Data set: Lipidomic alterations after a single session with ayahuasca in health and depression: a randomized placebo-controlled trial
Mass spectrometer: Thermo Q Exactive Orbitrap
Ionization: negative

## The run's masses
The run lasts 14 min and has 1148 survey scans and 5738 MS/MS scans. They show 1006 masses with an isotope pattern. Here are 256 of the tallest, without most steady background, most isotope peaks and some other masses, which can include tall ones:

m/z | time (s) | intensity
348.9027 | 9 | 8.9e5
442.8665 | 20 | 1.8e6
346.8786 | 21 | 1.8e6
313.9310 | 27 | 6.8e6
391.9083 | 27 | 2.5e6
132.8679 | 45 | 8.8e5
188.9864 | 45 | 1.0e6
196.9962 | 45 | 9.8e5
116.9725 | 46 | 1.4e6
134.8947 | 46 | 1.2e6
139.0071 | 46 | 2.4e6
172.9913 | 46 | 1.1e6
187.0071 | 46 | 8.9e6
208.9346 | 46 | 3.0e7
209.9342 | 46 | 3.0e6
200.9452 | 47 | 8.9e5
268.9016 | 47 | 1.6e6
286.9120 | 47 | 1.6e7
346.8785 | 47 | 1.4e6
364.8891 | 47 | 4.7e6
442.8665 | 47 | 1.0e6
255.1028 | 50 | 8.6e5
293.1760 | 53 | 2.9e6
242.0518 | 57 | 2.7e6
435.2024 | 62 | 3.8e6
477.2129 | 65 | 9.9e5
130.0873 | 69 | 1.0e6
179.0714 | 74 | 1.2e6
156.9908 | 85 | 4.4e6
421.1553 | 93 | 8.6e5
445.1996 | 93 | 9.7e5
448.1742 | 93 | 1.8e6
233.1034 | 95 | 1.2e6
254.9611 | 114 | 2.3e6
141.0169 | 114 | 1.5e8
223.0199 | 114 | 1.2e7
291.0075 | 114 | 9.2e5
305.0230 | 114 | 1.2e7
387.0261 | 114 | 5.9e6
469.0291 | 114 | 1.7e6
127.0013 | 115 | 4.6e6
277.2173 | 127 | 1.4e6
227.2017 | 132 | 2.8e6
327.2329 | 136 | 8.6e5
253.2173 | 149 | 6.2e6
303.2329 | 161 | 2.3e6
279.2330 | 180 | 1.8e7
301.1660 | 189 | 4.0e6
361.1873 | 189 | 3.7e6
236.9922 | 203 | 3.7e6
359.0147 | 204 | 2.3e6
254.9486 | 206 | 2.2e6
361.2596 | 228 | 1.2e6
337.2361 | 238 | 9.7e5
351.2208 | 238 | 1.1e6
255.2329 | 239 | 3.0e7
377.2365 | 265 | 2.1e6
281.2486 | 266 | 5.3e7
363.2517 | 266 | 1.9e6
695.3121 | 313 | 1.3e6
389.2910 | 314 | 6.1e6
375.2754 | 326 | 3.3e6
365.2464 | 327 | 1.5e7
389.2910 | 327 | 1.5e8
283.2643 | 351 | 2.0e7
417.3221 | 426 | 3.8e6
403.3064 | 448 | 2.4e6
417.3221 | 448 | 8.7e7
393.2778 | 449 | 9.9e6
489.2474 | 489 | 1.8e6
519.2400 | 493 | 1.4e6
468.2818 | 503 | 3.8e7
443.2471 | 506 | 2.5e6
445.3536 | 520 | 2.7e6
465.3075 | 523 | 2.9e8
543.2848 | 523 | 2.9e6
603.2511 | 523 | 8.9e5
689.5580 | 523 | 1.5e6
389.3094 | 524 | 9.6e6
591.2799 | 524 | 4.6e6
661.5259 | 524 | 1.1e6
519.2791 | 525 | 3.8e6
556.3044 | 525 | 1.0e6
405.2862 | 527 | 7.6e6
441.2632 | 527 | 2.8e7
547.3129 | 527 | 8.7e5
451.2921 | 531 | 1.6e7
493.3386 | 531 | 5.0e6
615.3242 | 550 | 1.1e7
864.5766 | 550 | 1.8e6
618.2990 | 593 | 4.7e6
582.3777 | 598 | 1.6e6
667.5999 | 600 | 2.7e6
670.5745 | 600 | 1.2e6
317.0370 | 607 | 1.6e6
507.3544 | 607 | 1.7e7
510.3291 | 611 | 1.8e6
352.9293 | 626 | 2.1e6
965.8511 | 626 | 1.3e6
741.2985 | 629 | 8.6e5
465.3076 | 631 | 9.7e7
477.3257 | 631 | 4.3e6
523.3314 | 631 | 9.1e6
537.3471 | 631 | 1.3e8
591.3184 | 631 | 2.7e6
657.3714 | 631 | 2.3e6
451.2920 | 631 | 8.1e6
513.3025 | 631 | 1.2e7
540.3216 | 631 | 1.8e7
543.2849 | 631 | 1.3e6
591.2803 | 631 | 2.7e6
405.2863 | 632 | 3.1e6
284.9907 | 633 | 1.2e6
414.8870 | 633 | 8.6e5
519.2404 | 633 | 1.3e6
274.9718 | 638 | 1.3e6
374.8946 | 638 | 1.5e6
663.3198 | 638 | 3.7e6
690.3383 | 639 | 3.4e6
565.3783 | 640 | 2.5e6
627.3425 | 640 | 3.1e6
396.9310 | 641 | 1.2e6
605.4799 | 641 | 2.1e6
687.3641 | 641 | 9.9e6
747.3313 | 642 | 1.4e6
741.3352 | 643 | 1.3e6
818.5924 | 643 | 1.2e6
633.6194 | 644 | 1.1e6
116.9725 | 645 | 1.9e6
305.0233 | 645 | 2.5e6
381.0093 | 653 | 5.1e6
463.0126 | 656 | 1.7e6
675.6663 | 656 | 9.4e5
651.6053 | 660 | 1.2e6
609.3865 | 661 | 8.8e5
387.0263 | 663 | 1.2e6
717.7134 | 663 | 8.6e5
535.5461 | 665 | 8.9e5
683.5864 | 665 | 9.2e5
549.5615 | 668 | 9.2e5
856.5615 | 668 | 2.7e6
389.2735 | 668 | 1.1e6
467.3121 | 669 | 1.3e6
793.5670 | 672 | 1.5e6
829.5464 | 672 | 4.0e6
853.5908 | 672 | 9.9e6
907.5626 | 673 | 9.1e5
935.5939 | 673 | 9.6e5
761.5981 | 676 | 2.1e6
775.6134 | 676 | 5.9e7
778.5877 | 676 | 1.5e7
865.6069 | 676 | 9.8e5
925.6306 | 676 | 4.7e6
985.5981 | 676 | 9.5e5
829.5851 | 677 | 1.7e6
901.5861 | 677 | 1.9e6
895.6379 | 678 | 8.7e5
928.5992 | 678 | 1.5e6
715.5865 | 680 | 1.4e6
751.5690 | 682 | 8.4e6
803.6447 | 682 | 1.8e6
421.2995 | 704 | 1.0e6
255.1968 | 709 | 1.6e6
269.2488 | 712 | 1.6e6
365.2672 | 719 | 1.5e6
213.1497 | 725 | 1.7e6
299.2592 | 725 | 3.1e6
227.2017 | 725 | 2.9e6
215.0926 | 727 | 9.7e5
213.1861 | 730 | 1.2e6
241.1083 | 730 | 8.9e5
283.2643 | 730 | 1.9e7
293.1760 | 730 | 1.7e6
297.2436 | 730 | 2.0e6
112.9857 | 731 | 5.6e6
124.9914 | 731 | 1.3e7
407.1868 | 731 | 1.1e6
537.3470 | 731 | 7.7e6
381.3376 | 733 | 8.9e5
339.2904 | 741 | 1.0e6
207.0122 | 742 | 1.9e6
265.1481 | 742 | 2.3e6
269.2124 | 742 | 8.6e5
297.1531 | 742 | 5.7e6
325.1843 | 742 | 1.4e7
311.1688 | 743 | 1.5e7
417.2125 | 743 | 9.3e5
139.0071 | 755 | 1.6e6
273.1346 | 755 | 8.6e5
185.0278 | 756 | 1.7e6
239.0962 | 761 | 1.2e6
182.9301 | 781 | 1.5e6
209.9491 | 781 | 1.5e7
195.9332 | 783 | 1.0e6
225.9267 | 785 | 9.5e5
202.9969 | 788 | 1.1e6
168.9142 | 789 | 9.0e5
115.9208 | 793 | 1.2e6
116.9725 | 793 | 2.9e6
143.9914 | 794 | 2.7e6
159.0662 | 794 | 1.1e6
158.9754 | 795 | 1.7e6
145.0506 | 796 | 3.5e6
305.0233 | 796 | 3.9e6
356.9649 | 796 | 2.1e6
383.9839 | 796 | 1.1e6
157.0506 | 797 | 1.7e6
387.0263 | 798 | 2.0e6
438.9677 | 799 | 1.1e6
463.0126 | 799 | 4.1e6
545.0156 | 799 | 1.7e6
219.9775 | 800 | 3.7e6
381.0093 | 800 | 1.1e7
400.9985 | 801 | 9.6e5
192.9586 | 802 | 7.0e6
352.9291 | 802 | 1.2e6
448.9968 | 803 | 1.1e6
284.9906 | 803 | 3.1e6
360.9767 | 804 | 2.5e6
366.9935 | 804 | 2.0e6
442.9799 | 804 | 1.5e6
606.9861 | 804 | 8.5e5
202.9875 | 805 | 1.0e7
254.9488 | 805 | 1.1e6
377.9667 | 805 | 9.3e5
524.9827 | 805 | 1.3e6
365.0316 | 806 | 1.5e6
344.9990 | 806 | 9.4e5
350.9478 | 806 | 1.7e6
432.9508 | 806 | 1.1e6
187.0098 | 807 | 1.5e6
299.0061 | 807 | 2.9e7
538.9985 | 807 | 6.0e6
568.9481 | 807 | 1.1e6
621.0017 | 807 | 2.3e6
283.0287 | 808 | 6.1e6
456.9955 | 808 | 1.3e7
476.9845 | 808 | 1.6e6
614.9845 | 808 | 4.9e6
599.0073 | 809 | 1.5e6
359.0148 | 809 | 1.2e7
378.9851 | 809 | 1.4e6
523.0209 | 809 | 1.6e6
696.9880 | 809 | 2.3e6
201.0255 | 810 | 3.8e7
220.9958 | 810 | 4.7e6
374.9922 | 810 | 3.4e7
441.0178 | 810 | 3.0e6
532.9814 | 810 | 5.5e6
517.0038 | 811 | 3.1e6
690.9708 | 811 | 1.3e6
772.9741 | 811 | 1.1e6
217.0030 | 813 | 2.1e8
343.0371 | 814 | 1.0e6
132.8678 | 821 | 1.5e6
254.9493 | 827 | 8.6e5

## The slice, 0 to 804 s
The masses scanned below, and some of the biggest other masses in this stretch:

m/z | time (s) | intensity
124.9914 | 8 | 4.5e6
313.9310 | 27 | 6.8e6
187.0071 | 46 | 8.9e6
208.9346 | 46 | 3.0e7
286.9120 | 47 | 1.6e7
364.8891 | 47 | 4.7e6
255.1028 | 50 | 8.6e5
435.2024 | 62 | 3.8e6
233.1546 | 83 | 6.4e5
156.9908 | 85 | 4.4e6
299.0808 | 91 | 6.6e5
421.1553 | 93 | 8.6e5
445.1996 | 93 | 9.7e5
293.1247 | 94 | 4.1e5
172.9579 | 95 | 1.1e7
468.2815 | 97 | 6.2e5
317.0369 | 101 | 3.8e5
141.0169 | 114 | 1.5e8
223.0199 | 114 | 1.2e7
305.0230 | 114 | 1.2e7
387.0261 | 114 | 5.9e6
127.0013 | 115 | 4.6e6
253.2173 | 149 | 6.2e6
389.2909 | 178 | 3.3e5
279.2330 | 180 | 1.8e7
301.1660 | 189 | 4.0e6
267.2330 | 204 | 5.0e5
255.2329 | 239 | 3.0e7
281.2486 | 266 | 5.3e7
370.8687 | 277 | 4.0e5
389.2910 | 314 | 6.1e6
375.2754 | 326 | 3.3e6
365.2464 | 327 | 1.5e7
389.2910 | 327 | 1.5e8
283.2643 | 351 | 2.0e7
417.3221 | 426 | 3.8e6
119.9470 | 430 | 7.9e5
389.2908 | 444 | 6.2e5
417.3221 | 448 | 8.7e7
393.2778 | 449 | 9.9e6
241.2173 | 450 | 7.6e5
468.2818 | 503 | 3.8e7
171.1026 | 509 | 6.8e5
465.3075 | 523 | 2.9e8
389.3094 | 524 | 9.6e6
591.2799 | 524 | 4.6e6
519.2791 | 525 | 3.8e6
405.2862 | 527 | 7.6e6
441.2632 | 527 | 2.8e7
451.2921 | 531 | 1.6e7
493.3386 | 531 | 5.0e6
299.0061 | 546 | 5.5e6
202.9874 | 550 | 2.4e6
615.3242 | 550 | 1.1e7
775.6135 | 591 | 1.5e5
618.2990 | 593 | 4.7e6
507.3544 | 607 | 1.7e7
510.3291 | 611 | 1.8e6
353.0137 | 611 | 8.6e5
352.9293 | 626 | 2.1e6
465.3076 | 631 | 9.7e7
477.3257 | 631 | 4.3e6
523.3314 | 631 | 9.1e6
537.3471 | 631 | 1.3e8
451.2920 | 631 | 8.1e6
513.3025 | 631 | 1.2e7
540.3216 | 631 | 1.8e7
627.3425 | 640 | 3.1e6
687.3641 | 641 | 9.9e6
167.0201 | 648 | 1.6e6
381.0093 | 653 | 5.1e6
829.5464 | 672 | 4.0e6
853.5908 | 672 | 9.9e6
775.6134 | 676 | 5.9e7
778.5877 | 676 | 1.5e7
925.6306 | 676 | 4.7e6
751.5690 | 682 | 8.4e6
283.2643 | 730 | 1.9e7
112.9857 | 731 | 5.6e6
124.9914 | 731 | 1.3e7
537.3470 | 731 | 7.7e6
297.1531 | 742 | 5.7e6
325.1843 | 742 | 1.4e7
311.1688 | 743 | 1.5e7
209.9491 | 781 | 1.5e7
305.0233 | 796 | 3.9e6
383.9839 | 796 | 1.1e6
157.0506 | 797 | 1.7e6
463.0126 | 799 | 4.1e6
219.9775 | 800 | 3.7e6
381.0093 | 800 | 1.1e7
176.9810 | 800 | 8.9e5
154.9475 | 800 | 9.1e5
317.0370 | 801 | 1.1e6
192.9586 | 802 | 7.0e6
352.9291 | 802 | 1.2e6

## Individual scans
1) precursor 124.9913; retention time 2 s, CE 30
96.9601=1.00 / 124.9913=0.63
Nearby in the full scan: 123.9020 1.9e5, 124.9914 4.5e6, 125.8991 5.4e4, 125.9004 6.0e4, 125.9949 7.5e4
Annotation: [M-H]- of C2H6O4S, probably Ethyl sulfate, CCOS(=O)(=O)O.
Peak formulas, by exact mass: m/z 124.9913 precursor | m/z 96.9601 HO4S- hydrogen sulfate
Chance of each structure for C2H6O4S [M-H]-: Ethyl sulfate, CCOS(=O)(=O)O (0.86) | other (0.14)

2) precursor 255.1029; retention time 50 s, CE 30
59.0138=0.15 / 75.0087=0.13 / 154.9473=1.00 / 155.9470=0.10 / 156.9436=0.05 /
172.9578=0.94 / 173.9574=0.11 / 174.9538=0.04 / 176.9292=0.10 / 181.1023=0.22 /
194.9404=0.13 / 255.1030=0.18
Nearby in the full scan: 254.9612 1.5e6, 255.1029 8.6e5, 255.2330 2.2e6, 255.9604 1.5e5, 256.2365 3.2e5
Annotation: Low-mass fragments fit 75.0087 C2H3O3-, 59.0138 C2H3O2-. Formula: undetermined. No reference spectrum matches. The spectrum may be mixed.

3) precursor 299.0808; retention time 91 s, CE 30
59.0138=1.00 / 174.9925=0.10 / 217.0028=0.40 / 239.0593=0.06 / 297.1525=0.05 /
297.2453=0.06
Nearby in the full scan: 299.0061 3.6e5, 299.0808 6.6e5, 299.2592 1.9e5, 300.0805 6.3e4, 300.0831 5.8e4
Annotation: Low-mass fragments fit 59.0138 C2H3O2-. Tentative formulas, best first: C10H19O8S-, score 0.46. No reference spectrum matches.

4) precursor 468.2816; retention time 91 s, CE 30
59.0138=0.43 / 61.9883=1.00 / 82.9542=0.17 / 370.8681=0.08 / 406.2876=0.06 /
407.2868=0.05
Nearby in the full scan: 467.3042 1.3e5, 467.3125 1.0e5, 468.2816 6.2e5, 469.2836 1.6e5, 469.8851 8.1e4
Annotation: Low-mass fragments fit 59.0138 C2H3O2-. Tentative formulas, best first: C21H42NO10-, score 0.68. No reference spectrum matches.

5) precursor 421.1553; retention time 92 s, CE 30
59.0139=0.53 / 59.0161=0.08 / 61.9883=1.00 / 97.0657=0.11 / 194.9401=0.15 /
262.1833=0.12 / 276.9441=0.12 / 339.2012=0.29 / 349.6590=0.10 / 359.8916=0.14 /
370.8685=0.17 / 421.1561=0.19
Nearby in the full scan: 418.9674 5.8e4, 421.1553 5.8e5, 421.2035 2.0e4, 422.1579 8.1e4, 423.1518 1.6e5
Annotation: Low-mass fragments fit 97.0657 C6H9O-, 59.0139 C2H3O2-. Tentative formulas, best first: C27H21N2O3-, score 0.13; C19H25N4O5S-, score 0.12. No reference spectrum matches.

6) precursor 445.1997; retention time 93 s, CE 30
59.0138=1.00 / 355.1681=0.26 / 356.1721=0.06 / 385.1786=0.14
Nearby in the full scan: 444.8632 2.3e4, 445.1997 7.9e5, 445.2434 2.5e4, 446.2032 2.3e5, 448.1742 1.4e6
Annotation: Losses from the precursor: C2H4O2 to 385.1786. Low-mass fragments fit 59.0138 C2H3O2-. Formula: undetermined. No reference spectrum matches.

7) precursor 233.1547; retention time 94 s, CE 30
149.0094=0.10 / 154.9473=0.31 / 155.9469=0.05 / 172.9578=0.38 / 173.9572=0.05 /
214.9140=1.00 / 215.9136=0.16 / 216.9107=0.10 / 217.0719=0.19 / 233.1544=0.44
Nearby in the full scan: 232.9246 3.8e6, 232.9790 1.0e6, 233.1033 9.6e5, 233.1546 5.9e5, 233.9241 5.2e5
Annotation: Likely inorganic or metal-containing ion. The spectrum may be mixed.

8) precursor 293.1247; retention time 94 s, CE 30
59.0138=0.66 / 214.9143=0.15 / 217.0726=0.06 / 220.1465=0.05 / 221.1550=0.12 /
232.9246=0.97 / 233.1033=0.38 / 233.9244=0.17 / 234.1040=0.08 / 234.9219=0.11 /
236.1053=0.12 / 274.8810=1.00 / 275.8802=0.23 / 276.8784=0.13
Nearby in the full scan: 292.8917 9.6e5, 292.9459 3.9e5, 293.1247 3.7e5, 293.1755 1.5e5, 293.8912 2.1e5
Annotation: Losses from the precursor: C2H4O2 to 233.1033. Low-mass fragments fit 59.0138 C2H3O2-. Formula: undetermined. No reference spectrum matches. The spectrum may be mixed.

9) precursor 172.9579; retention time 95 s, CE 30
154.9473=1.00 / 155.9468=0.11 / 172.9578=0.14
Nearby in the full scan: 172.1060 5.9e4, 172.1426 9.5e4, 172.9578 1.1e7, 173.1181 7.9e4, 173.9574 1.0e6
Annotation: Losses from the precursor: H2O to 154.9473. Tentative formulas, best first: C5H2ClN2OS-, score 0.40. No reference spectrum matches.

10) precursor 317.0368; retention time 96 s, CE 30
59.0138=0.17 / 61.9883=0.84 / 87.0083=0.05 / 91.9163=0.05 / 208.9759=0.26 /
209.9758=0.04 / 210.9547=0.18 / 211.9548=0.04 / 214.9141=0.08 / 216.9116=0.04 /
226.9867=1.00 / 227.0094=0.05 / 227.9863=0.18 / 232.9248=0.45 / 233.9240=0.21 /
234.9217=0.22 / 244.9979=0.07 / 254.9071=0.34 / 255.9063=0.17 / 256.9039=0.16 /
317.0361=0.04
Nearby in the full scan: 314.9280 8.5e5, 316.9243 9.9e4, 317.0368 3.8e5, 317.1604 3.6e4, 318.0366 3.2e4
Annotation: Likely inorganic or metal-containing ion.

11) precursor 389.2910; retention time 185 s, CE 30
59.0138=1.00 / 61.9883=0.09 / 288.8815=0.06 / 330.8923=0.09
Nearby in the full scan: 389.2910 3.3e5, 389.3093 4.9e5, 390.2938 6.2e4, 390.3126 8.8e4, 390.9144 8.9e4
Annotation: Ion formula C21H41O6-; adduct and structure open. This scan alone may not settle the call. The spectrum may be mixed.
Peak formulas, by exact mass: m/z 59.0138 C2H3O2-

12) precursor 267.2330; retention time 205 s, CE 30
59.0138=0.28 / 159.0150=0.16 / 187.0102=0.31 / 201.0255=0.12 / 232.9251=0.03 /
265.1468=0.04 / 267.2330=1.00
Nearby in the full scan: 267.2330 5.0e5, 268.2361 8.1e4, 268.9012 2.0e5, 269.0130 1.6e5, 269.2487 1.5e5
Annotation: Ion formula probably C17H31O2-. This scan alone may not settle the call.

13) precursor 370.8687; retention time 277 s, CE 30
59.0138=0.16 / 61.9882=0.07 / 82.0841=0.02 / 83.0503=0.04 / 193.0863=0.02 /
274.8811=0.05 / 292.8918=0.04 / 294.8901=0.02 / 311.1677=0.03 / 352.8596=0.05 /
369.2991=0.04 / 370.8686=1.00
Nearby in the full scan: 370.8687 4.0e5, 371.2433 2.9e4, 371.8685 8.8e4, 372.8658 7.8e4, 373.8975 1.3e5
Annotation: Likely salt cluster ion: C2H4N2O10Cl2Na2K-. This scan alone may not settle the call.

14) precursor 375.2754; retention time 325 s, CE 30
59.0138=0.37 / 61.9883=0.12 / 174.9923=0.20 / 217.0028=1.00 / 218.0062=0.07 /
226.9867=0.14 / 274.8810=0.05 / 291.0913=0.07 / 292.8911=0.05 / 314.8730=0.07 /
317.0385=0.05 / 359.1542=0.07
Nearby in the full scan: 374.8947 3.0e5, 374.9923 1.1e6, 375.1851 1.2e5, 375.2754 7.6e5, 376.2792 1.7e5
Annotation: Ion formula probably C20H39O6-. The call may need more than this one scan. Much of the strong signal is not assigned to this ion. The spectrum may be mixed.

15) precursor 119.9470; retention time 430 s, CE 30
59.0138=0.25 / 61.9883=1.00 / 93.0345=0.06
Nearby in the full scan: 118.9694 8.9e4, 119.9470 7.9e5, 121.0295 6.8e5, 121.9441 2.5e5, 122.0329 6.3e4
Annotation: Formula: undetermined. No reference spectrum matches.

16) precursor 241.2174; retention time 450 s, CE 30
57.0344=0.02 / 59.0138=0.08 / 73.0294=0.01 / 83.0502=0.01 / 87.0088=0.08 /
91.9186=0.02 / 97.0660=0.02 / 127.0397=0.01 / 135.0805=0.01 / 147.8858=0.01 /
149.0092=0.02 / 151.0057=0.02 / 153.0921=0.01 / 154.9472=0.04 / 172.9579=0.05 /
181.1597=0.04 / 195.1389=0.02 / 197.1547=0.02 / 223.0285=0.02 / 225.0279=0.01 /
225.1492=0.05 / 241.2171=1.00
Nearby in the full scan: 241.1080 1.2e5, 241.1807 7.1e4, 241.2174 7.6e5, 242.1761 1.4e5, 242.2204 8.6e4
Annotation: Ion formula probably C15H29O2-.

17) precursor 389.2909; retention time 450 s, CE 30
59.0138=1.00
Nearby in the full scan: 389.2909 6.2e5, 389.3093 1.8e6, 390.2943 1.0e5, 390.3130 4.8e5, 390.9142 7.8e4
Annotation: Ion formula probably C21H41O6-. The spectrum may be mixed.
Peak formulas, by exact mass: m/z 59.0138 C2H3O2-

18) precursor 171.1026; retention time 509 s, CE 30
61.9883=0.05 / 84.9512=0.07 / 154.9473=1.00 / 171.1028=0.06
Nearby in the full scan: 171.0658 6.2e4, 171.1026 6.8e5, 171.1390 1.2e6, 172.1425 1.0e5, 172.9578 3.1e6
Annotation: Ion formula probably C9H15O3-. Much of the strong signal is not assigned to this ion. The spectrum may be mixed.

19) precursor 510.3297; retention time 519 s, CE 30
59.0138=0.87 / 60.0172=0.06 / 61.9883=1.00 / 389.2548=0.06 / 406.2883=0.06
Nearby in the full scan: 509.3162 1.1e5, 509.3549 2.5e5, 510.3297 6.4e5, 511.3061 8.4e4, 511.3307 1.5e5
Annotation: Low-mass fragments fit 59.0138 C2H3O2-. Formula: undetermined. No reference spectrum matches.

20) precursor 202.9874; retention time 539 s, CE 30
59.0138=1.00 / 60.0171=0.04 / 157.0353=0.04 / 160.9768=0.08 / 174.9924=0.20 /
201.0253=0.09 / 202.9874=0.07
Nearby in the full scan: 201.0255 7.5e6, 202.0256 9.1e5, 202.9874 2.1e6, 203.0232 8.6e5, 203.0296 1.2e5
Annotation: Losses from the precursor: CO to 174.9924. Low-mass fragments fit 59.0138 C2H3O2-. Tentative formulas, best first: C3H9O6P2-, score 0.27. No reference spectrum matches.

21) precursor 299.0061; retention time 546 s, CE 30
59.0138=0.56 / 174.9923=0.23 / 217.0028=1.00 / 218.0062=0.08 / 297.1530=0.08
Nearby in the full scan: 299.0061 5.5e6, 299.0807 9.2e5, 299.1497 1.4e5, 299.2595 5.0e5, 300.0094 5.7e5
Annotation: Low-mass fragments fit 59.0138 C2H3O2-. Tentative formulas, best first: C9H4FN4O7-, score 0.17. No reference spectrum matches.

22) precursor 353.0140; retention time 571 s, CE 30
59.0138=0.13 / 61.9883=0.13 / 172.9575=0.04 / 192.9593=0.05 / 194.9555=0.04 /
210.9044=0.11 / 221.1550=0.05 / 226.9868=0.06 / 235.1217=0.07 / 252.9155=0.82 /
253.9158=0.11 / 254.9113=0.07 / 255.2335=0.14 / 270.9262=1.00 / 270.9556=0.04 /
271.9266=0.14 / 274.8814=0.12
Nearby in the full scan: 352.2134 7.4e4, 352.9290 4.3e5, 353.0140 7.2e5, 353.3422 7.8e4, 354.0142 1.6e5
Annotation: Likely inorganic or metal-containing ion.

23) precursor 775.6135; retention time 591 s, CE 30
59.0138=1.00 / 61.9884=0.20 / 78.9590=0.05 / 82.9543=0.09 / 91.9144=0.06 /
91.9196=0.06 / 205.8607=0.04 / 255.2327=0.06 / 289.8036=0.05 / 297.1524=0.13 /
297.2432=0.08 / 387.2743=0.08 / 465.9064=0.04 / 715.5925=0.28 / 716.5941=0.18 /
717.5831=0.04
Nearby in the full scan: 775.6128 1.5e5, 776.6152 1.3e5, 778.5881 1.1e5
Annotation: Losses from the precursor: C2H4O2 to 715.5925. Low-mass fragments fit 59.0138 C2H3O2-. Formula: undetermined. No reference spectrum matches.

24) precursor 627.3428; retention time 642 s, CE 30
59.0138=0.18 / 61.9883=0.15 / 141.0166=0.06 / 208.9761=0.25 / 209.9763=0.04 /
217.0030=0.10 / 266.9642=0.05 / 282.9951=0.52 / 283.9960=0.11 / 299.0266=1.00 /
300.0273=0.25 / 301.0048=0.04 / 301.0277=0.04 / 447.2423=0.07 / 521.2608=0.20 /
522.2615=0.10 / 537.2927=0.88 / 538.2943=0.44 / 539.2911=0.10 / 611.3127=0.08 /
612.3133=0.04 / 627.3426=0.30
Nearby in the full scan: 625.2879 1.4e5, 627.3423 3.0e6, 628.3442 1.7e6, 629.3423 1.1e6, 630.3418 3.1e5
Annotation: Low-mass fragments fit 59.0138 C2H3O2-. Tentative formulas, best first: C30H51N4O8S-, score 0.11. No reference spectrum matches.

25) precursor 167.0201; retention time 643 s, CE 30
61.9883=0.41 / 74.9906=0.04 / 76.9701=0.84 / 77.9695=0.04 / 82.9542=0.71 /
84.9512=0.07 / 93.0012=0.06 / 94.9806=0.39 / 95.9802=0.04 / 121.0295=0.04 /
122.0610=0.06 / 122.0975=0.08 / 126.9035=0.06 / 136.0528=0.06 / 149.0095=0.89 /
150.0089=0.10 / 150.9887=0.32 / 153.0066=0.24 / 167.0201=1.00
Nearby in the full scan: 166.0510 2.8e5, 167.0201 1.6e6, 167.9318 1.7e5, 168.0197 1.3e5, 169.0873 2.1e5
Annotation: Likely magnesium adduct ion: MgC3H10NO3Cl-.

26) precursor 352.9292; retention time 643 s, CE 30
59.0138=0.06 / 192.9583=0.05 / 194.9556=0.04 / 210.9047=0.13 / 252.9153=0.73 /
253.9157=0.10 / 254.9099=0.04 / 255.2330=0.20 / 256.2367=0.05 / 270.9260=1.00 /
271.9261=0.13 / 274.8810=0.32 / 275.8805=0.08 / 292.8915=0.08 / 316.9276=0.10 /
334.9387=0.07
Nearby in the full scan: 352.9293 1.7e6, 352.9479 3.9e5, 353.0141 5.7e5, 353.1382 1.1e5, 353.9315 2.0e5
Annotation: Likely inorganic or metal-containing ion.

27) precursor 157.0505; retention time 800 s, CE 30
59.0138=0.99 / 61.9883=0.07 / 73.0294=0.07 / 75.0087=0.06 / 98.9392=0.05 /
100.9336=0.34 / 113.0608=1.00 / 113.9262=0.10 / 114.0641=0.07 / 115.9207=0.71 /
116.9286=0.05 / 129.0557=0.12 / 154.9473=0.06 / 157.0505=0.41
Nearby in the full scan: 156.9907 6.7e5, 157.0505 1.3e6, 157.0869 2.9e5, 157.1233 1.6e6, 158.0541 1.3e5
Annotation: Likely formula C7H10O4 ([M-H]-, ion C7H9O4-). The spectrum may be mixed.
Peak formulas, by exact mass: m/z 157.0505 precursor | m/z 129.0557 C6H9O3- | m/z 113.0608 C6H9O2- | m/z 75.0087 C2H3O3- | m/z 73.0294 C3H5O2- | m/z 59.0138 C2H3O2-

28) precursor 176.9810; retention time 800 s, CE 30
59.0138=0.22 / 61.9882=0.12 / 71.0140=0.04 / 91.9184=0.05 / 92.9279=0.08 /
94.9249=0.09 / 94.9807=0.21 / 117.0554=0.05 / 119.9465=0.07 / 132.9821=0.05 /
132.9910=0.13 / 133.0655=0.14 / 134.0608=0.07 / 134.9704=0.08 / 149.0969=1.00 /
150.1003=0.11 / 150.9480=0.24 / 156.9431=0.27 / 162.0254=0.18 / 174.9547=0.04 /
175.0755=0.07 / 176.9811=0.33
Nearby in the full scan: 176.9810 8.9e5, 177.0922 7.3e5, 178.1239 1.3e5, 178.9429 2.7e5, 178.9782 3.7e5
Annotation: Losses from the precursor: CO2 to 132.9910. Formula: undetermined. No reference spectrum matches.

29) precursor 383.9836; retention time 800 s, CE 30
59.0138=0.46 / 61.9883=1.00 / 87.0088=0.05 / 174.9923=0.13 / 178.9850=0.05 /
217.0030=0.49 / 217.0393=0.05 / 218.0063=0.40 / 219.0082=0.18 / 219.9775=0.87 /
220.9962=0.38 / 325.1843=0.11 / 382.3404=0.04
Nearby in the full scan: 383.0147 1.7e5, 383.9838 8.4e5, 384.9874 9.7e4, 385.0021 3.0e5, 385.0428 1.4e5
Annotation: Likely magnesium adduct ion: MgC7H10N3O12S-.

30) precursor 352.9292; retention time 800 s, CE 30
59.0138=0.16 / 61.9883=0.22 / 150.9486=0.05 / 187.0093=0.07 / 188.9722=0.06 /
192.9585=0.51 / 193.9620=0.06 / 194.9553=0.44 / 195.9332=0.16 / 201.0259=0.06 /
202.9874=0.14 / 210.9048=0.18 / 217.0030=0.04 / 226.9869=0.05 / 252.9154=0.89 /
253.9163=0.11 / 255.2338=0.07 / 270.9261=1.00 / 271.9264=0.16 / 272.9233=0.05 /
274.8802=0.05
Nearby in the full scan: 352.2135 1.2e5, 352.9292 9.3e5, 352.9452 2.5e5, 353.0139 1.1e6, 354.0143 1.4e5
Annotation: Likely inorganic or metal-containing ion. The spectrum may be mixed.

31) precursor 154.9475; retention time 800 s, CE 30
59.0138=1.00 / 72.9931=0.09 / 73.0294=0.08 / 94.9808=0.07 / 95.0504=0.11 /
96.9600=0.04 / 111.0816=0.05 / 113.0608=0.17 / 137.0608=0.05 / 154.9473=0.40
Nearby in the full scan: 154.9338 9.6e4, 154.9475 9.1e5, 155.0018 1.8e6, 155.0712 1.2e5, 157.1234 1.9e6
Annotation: Formula: undetermined. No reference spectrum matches. The spectrum may be mixed.

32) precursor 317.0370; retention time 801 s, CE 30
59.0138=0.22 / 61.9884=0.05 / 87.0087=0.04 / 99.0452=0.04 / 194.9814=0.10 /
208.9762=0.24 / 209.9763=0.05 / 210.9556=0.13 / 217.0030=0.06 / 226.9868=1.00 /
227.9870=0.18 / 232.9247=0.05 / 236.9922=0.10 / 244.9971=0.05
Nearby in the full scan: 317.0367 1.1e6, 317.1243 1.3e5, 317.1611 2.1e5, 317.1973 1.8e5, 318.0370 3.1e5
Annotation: Likely inorganic or metal-containing ion.

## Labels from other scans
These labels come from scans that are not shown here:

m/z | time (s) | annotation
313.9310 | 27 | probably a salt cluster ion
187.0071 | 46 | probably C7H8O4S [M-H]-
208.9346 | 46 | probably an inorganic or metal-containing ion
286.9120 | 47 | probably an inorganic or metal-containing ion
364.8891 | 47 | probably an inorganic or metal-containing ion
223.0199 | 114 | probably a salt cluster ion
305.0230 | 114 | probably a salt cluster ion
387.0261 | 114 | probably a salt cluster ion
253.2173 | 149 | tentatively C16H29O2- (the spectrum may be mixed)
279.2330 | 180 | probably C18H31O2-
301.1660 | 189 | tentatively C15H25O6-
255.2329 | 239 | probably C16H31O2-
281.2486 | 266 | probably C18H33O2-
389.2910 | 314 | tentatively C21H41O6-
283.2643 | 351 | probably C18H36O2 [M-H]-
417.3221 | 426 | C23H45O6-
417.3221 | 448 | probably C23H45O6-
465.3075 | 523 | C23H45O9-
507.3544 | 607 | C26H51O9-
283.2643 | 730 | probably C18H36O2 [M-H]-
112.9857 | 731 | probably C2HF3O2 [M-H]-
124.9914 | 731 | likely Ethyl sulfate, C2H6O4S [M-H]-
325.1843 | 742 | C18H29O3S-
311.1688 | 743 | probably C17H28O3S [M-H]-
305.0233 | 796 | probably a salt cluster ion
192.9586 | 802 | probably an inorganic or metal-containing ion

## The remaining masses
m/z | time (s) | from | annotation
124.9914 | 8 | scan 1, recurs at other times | likely Ethyl sulfate, C2H6O4S [M-H]- (perhaps background, or a peak's tail)
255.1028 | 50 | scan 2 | unknown
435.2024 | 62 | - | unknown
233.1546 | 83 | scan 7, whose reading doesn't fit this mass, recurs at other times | unknown (perhaps background, or a peak's tail)
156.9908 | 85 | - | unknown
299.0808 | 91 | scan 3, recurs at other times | unknown (perhaps background, or a peak's tail)
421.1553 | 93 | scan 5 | unknown
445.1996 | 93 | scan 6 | unknown
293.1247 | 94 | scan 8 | unknown
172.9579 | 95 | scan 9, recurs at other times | unknown (perhaps background, or a peak's tail)
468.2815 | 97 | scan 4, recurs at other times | unknown (perhaps background, or a peak's tail)
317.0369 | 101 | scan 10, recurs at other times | probably an inorganic or metal-containing ion (perhaps background, or a peak's tail)
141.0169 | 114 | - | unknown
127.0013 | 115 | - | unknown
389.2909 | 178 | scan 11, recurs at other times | probably C21H41O6- (the spectrum may be mixed) (perhaps background, or a peak's tail)
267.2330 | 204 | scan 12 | tentatively C17H31O2-
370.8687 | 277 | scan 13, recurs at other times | probably a salt cluster ion (perhaps background, or a peak's tail)
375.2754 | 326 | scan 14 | tentatively C20H39O6- (the spectrum may be mixed), which with 389.2910 and 365.2464 fits [M+HCOO]- of C19H38O4
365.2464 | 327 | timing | probably [M+Cl]- of the molecule that gives 375.2754 (tentatively C19H38O4)
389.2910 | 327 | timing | probably [M+CH3COO]- of the molecule that gives 375.2754 (tentatively C19H38O4)
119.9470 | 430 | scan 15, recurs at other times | unknown (perhaps background, or a peak's tail)
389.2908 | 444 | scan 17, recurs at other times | tentatively C21H41O6- (the spectrum may be mixed) (perhaps background, or a peak's tail)
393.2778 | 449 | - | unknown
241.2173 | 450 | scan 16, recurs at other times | tentatively C15H29O2- (perhaps background, or a peak's tail)
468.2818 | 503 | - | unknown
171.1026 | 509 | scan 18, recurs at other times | tentatively C9H15O3- (the spectrum may be mixed) (perhaps background, or a peak's tail)
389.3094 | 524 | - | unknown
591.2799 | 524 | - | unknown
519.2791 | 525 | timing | probably [M+CF3COO]- of the molecule that gives 465.3075 (C21H42O7)
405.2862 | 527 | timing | probably [M-H]- of the molecule that gives 465.3075 (C21H42O7)
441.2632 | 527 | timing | probably [M+Cl]- of the molecule that gives 465.3075 (C21H42O7)
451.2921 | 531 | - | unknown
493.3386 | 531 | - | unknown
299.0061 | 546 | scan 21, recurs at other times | unknown (perhaps background, or a peak's tail)
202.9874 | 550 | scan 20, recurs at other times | unknown (perhaps background, or a peak's tail)
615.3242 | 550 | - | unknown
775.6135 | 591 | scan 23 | unknown
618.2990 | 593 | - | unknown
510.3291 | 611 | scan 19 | unknown
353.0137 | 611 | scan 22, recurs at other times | probably an inorganic or metal-containing ion (perhaps background, or a peak's tail)
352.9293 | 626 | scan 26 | probably an inorganic or metal-containing ion
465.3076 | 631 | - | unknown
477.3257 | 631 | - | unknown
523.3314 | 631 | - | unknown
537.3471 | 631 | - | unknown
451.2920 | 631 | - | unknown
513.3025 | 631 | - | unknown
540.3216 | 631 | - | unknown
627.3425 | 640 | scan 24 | unknown
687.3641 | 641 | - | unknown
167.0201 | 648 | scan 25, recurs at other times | probably a magnesium adduct ion (perhaps background, or a peak's tail)
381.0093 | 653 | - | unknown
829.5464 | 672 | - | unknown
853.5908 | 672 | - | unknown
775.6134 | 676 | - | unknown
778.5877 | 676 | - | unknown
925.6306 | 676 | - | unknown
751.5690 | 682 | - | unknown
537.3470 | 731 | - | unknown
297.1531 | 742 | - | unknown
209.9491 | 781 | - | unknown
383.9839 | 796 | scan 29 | probably a magnesium adduct ion
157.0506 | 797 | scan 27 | probably C7H10O4 [M-H]- (the spectrum may be mixed)
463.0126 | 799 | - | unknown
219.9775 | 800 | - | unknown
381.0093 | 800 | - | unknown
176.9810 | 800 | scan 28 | unknown
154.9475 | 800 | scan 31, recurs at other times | unknown (perhaps background, or a peak's tail)
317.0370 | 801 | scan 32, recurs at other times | probably an inorganic or metal-containing ion (perhaps background, or a peak's tail)
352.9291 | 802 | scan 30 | probably an inorganic or metal-containing ion

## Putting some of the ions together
- At 326 s, 3 masses probably come from one molecule, C19H38O4: 375.2754 [M+HCOO]-, 389.2910 [M+CH3COO]- and 365.2464 [M+Cl]-.
- At 523 s, 4 masses probably come from one molecule, C21H42O7: 465.3075 [M+CH3COO]-, 405.2862 [M-H]-, 441.2632 [M+Cl]- and 519.2791 [M+CF3COO]-.